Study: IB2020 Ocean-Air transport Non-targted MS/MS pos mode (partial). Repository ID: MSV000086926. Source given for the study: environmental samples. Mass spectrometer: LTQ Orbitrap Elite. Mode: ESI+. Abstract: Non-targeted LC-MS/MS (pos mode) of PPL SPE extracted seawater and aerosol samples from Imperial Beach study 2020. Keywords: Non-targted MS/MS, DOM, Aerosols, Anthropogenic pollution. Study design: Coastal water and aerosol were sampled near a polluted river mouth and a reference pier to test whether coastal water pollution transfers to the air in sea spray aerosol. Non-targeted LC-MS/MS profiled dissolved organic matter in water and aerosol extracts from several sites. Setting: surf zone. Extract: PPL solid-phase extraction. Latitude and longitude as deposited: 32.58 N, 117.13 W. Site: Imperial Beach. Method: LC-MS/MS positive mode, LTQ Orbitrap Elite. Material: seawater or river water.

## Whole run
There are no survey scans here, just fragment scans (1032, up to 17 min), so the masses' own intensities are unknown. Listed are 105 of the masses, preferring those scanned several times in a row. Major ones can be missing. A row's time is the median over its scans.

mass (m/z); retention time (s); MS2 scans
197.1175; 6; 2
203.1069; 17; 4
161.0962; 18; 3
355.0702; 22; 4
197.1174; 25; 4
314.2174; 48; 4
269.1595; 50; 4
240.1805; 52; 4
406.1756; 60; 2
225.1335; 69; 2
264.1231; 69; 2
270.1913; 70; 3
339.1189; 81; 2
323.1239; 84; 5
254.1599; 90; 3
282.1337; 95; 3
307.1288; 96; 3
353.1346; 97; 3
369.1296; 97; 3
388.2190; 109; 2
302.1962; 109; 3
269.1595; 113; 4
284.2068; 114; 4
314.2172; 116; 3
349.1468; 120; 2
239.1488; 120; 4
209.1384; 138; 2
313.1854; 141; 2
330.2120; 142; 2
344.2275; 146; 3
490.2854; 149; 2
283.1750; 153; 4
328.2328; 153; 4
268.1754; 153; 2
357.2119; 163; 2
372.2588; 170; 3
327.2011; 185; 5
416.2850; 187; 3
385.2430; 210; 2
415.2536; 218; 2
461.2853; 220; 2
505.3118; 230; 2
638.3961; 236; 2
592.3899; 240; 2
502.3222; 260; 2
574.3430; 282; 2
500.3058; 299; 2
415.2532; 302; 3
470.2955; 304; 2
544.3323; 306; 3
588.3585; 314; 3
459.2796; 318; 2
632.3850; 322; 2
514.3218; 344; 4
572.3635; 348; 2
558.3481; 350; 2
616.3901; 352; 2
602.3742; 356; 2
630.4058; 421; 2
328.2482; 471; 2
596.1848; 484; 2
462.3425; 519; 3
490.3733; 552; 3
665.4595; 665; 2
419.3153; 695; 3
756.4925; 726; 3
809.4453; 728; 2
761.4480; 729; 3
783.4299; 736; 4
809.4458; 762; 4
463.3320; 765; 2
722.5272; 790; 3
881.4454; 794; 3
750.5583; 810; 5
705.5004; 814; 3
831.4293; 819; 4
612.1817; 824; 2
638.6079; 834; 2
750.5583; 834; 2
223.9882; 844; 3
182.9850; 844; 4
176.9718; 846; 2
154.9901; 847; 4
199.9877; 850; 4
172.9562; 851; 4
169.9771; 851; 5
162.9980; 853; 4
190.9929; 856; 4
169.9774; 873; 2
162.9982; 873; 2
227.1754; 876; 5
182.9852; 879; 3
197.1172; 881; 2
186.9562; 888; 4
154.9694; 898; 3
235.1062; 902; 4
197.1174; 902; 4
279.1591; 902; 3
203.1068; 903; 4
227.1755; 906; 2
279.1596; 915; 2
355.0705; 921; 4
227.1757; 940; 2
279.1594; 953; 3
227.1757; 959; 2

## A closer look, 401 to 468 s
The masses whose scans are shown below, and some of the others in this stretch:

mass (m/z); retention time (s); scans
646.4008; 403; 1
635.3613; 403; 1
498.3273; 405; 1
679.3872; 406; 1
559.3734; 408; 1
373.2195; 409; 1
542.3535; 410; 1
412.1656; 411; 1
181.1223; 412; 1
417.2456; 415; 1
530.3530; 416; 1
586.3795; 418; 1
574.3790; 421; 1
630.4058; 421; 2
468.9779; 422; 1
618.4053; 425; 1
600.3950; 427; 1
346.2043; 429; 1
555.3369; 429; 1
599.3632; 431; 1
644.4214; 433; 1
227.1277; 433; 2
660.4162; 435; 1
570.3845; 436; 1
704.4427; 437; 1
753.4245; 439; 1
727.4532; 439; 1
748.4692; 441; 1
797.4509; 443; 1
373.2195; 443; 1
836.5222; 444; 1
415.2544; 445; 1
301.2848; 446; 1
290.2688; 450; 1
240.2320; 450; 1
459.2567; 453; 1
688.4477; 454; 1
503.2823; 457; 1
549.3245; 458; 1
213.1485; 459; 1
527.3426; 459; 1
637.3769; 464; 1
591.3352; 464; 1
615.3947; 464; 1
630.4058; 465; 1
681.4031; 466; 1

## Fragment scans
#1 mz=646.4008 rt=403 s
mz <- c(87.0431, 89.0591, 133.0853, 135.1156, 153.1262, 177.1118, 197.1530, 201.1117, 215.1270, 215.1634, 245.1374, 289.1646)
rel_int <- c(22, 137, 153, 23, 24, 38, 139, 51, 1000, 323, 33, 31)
C29H60NO14+; most likely C29H56O14 as [M+NH4]+. No structure assigned.
Peak assignments:
- 215.1634 C12H23O3+
- 215.1270 C11H19O4+
- 201.1117 C10H17O4+
- 197.1530 C12H21O2+
- 89.0591 C4H9O2+
Candidates for C29H56O14 [M+NH4]+, with the chance of each:
- COC(=O)CCCCCCC(=O)OCCOCCOCCOCCOCCOCCOCCOCCOCCOCCO (in silico): 0.08
- O=C(O)CCCCCCCC(=O)OCCOCCOCCOCCOCCOCCOCCOCCOCCOCCO (in silico): 0.04
- something else: 0.88

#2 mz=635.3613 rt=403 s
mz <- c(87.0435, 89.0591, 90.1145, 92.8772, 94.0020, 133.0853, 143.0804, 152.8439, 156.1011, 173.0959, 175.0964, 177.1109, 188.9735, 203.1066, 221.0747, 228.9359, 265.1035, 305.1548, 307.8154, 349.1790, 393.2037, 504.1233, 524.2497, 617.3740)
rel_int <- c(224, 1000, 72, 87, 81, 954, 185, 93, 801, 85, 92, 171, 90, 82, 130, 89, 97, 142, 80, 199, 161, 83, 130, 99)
C29H56NaO13+; most likely C29H56O13 as [M+Na]+. No structure assigned. This ion alone may not settle the call.
Peak assignments:
- 349.1790 C23H25O3+
- 203.1066 C13H15O2+
- 177.1109 C8H17O4+
- 175.0964 C8H15O4+
- 173.0959 C12H13O+
- 89.0591 C4H9O2+
- 87.0435 C4H7O2+

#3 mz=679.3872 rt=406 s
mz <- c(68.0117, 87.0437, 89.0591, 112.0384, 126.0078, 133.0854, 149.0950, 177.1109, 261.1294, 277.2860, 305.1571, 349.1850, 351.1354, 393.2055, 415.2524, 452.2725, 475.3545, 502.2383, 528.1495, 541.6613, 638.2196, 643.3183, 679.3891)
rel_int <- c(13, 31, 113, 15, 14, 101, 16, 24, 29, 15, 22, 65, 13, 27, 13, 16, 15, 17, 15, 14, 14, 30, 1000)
Best ion formula, uncertain: C31H60NaO14+. This ion alone may not settle the call.
Peak assignments:
- 679.3891 C31H60NaO14+ (precursor)
- 415.2524 C18H39O10+
- 349.1850 C16H29O8+
- 261.1294 C10H22NaO6+
- 177.1109 C8H17O4+
- 149.0950 C10H13O+
- 89.0591 C4H9O2+
- 87.0437 C4H7O2+

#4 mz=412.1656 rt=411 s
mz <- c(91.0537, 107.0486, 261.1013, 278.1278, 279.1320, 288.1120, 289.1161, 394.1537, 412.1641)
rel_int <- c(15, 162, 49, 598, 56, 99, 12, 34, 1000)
Level 2: Coelenteramide | C25H21N3O3 | [M+H]+ | OC(Cc1ccc(O)cc1)=Nc1ncc(-c2ccc(O)cc2)nc1Cc1ccccc1.
Peak assignments:
- 412.1641 C25H22N3O3+ (precursor)
- 394.1537 C25H20N3O2+
- 288.1120 C18H14N3O+
- 278.1278 C17H16N3O+
- 261.1013 C17H13N2O+
- 107.0486 C7H7O+ hydroxybenzyl
- 91.0537 C7H7+ benzyl/tropylium

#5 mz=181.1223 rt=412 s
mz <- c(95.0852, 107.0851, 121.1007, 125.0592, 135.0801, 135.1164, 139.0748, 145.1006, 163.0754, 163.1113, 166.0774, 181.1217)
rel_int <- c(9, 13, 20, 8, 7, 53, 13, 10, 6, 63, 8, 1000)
C11H17O2+; most likely C11H16O2 as [M+H]+. No structure assigned.
Peak assignments:
- 181.1217 C11H17O2+ (precursor)
- 163.1113 C11H15O+
- 145.1006 C11H13+
- 139.0748 C8H11O2+
- 135.1164 C10H15+
- 135.0801 C9H11O+
- 125.0592 C7H9O2+
- 121.1007 C9H13+
- 107.0851 C8H11+
- 95.0852 C7H11+
Candidates for C11H16O2 [M+H]+, with the chance of each:
- Dihydroactinidiolide, CC1(C)CCCC2(C)OC(=O)C=C12: 0.28
- something else: 0.72

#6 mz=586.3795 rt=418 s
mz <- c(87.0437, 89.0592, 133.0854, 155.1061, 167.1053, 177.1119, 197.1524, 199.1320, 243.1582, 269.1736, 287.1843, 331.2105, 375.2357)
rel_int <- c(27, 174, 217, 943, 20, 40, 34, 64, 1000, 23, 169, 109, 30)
C27H56NO12+; most likely C27H52O12 as [M+NH4]+. No structure assigned.
Peak assignments:
- 287.1843 C15H27O5+
- 243.1582 C13H23O4+
- 199.1320 C11H19O3+
- 155.1061 C9H15O2+
- 89.0592 C4H9O2+
Candidates for C27H52O12 [M+NH4]+, with the chance of each:
- O=C(CCCCCCCCCC(=O)OCCOCCOCCOCCO)OCCOCCOCCOCCO (in silico): 0.15
- something else: 0.85

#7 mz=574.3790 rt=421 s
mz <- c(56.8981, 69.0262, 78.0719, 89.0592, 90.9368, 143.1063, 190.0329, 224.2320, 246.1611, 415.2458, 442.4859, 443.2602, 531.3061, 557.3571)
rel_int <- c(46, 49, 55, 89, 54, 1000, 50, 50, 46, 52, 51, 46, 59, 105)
Tentatively CCCCCC(=O)OCCOCCOCCOCCOCCOCCOCCOCCOCCOCCO (C26H52O12, [M+NH4]+). This scan alone may not settle the call.
Peak assignments:
- 143.1063 C8H15O2+
- 89.0592 C4H9O2+
Candidates for C26H52O12 [M+NH4]+, with the chance of each:
- CCCCCC(=O)OCCOCCOCCOCCOCCOCCOCCOCCOCCOCCO: 0.66
- something else: 0.34

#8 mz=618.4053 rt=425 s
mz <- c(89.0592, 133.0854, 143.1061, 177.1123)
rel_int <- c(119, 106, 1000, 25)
Likely CCCCCC(=O)OCCOCCOCCOCCOCCOCCOCCOCCOCCOCCOCCO (C28H56O13, [M+NH4]+).
Peak assignments:
- 143.1061 C8H15O2+
- 89.0592 C4H9O2+
Candidates for C28H56O13 [M+NH4]+, with the chance of each:
- CCCCCC(=O)OCCOCCOCCOCCOCCOCCOCCOCCOCCOCCOCCO: 0.72
- CCC(C)(C)C(=O)OCCOCCOCCOCCOCCOCCOCCOCCOCCOCCOCCO: 0.03
- something else: 0.25

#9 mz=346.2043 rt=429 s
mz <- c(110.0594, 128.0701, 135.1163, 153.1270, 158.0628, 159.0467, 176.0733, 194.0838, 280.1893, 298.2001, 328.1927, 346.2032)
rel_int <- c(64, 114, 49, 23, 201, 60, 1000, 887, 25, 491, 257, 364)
Best ion formula, uncertain: C17H32NO4S+.
Peak assignments:
- 346.2032 C17H32NO4S+ (precursor)
- 328.1927 C17H30NO3S+
- 298.2001 C16H28NO4+
- 194.0838 C7H16NO3S+
- 176.0733 C7H14NO2S+
- 159.0467 C7H11O2S+
- 158.0628 C7H12NOS+
- 135.1163 C10H15+
- 128.0701 C6H10NO2+
- 110.0594 C6H8NO+

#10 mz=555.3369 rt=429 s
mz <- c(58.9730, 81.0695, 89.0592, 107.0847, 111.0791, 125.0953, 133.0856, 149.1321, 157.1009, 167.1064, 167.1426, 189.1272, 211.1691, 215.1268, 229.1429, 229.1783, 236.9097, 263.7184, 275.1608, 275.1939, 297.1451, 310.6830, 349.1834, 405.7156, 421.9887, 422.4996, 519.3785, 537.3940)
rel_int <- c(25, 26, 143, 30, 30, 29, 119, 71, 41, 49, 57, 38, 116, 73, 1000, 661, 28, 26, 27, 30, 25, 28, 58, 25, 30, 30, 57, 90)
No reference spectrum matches. Tentative formulas, best first: C26H51O12+ 0.84. The first would be C26H50O12 as [M+H]+. If C26H51O12+: assigned ions: 349.1834 C16H29O8+, 229.1783 C13H25O3+, 229.1429 C12H21O4+, 215.1268 C11H19O4+, 211.1691 C13H23O2+, 167.1426 C11H19O+, 167.1064 C10H15O2+, 157.1009 C12H13+, 149.1321 C11H17+, 89.0592 C4H9O2+.

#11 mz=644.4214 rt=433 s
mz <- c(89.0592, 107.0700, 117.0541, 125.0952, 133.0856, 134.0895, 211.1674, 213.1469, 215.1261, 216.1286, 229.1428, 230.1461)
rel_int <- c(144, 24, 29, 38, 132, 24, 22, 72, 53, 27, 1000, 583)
C30H62NO13+; most likely C30H58O13 as [M+NH4]+. No structure assigned.
Peak assignments:
- 229.1428 C12H21O4+
- 215.1261 C11H19O4+
- 213.1469 C12H21O3+
- 89.0592 C4H9O2+

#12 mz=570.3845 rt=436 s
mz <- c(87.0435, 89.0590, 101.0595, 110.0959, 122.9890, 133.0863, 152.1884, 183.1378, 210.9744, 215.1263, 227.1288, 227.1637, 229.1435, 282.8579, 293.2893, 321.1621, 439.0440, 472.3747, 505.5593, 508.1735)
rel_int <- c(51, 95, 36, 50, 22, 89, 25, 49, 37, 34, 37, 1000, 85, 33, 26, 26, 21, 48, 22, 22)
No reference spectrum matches. No formula scored well. Low-mass fragments fit 110.0959 C7H12N+, 89.0590 C4H9O2+, 87.0435 C4H7O2+.

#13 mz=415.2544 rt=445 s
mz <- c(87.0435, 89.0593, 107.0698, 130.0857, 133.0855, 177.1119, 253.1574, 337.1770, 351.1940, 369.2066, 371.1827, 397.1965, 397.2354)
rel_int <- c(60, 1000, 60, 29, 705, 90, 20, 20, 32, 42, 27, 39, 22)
[M+H]+ of C18H38O10: Nonaethylene glycol, OCCOCCOCCOCCOCCOCCOCCOCCOCCO, or an isomer much like it. Class: Organooxygen compounds.
Peak assignments:
- 177.1119 C8H17O4+
- 107.0698 C4H11O3+
- 89.0593 C4H9O2+
- 87.0435 C4H7O2+
Candidates for C18H38O10 [M+H]+, with the chance of each:
- Nonaethylene glycol, OCCOCCOCCOCCOCCOCCOCCOCCOCCO: 0.45
- something else: 0.55

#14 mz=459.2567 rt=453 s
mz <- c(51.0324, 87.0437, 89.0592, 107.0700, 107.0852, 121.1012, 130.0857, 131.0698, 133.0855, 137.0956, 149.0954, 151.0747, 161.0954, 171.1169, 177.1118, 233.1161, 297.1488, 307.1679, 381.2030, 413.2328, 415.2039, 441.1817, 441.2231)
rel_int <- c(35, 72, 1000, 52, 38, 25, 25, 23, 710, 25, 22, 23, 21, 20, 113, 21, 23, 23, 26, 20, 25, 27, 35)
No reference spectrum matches. No formula scored well. Low-mass fragments fit 107.0700 C4H11O3+, 89.0592 C4H9O2+, 87.0437 C4H7O2+. Commonly read as 89.0592 (polyethylene glycol unit), though other structures fit.

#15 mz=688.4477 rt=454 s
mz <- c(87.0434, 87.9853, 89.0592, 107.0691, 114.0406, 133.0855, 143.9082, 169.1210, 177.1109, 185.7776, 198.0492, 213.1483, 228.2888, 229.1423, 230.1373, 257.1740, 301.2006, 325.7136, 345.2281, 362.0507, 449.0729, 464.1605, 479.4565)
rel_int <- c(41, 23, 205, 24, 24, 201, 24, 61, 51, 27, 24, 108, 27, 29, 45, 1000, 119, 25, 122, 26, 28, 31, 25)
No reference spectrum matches. No formula scored well. Low-mass fragments fit 89.0592 C4H9O2+. Commonly read as 89.0592 (polyethylene glycol unit), though other structures fit.

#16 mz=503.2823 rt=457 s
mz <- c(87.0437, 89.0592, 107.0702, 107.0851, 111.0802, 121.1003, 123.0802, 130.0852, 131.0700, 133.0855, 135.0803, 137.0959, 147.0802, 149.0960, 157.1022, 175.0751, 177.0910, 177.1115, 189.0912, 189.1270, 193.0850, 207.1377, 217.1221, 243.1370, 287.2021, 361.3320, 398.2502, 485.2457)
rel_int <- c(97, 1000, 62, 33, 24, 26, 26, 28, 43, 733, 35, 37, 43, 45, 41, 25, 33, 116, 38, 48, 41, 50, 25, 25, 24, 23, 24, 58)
C23H44NaO10+; most likely C23H44O10 as [M+Na]+. No structure assigned. This ion alone may not settle the call.
Peak assignments:
- 207.1377 C13H19O2+
- 193.0850 C11H13O3+
- 189.1270 C13H17O+
- 177.1115 C8H17O4+
- 149.0960 C10H13O+
- 147.0802 C10H11O+
- 131.0700 C6H11O3+
- 107.0702 C4H11O3+
- 89.0592 C4H9O2+
- 87.0437 C4H7O2+

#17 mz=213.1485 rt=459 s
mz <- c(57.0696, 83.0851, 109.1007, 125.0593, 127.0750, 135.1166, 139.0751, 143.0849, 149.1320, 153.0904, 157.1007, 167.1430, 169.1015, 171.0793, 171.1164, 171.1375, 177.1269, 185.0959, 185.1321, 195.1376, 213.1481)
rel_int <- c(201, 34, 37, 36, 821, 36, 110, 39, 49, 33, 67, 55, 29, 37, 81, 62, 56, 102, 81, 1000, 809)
Composition C12H21O3+; not identified further.
Peak assignments:
- 213.1481 C12H21O3+ (precursor)
- 195.1376 C12H19O2+
- 177.1269 C12H17O+
- 171.1375 C10H19O2+
- 167.1430 C11H19O+
- 149.1320 C11H17+
- 139.0751 C8H11O2+
- 127.0750 C7H11O2+
- 57.0696 C4H9+

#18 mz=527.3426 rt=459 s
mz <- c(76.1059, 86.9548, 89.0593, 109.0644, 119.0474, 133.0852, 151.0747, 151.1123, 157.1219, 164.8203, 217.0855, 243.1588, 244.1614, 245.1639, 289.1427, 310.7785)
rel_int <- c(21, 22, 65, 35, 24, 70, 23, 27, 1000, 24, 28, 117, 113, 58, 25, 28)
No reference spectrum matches. No formula scored well. Low-mass fragments fit 157.1219 C9H17O2+, 89.0593 C4H9O2+.

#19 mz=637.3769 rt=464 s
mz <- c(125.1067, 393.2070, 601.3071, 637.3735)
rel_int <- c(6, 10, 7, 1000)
Best ion formula, uncertain: C29H58NaO13+. This ion alone may not settle the call.

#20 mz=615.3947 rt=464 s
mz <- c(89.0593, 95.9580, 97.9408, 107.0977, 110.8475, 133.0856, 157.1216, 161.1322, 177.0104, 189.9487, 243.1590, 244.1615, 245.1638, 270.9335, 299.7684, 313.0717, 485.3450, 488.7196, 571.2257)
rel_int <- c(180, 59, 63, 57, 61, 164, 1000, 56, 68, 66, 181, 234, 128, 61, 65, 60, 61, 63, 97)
Best ion formula, uncertain: C29H59O13+.
Peak assignments:
- 485.3450 C27H49O7+
- 243.1590 C13H23O4+
- 161.1322 C12H17+
- 157.1216 C9H17O2+
- 89.0593 C4H9O2+
Candidates for C29H58O13 [M+H]+, with the chance of each:
- CCC(C)C(=O)OCCCCOCCOCCOCCOCCOCCOCCOCCOCCOCCOCCO: 0.08
- CCCCCCC(=O)OCCOCCOCCOCCOCCOCCOCCOCCOCCOCCOCCO: 0.05
- something else: 0.87

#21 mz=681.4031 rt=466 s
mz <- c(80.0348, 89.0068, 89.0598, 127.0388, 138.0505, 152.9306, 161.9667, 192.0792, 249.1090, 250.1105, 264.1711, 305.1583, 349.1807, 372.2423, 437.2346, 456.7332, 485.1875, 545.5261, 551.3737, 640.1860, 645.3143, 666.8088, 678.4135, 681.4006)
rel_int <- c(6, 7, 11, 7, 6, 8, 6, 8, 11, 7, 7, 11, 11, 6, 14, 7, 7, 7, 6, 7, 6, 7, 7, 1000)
Composition C31H62NaO14+; not identified further. This ion alone may not settle the call.

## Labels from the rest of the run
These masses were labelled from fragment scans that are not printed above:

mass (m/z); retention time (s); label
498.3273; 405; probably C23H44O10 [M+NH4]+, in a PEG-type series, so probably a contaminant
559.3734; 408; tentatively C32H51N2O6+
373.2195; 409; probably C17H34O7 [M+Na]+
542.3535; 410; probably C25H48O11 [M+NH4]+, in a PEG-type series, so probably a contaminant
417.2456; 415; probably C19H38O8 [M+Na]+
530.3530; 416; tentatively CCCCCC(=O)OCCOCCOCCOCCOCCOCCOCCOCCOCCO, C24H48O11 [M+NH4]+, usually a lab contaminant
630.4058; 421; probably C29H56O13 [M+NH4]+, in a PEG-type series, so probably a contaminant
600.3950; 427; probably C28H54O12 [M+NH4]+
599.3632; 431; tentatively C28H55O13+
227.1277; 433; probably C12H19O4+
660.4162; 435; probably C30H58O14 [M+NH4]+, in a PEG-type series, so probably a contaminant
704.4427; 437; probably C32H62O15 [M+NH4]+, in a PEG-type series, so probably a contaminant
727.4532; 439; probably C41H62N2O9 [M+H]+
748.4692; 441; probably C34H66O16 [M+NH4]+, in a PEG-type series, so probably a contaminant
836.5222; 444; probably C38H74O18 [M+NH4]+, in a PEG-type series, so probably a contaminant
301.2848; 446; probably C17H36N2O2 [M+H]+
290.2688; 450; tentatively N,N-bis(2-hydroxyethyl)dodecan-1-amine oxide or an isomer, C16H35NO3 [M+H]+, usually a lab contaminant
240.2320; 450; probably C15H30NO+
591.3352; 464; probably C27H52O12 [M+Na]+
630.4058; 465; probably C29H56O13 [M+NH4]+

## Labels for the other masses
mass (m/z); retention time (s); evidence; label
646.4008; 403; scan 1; probably C29H56O14 [M+NH4]+, in a PEG-type series, so probably a contaminant
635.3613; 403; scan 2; probably C29H56O13 [M+Na]+
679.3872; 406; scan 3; tentatively C31H60NaO14+
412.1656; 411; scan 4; putatively Coelenteramide, C25H21N3O3 [M+H]+
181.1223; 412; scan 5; probably C11H16O2 [M+H]+
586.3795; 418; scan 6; probably C27H52O12 [M+NH4]+, in a PEG-type series, so probably a contaminant
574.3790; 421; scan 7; tentatively CCCCCC(=O)OCCOCCOCCOCCOCCOCCOCCOCCOCCOCCO, C26H52O12 [M+NH4]+, usually a lab contaminant
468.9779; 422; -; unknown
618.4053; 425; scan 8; likely CCCCCC(=O)OCCOCCOCCOCCOCCOCCOCCOCCOCCOCCOCCO, C28H56O13 [M+NH4]+, usually a lab contaminant
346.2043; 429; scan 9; tentatively C17H32NO4S+
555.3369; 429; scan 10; unknown
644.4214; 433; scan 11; probably C30H58O13 [M+NH4]+
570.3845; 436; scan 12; unknown
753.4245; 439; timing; probably [M+Na]+ of the molecule that gives 748.4692 (C34H66O16), in a PEG-type series, so probably a contaminant
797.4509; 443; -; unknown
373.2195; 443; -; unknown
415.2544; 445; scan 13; Nonaethylene glycol or an isomer, C18H38O10 [M+H]+, usually a lab contaminant
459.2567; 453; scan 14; unknown
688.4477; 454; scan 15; unknown
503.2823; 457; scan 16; probably C23H44O10 [M+Na]+
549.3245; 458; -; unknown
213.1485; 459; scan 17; C12H21O3+
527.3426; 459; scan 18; unknown
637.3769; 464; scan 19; tentatively C29H58NaO13+
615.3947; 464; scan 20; tentatively C29H59O13+
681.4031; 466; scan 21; probably C31H62NaO14+

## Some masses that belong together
- At 441 s, 2 masses probably come from one molecule, C34H66O16, in a PEG-type series, so probably a contaminant: 748.4692 [M+NH4]+ and 753.4245 [M+Na]+.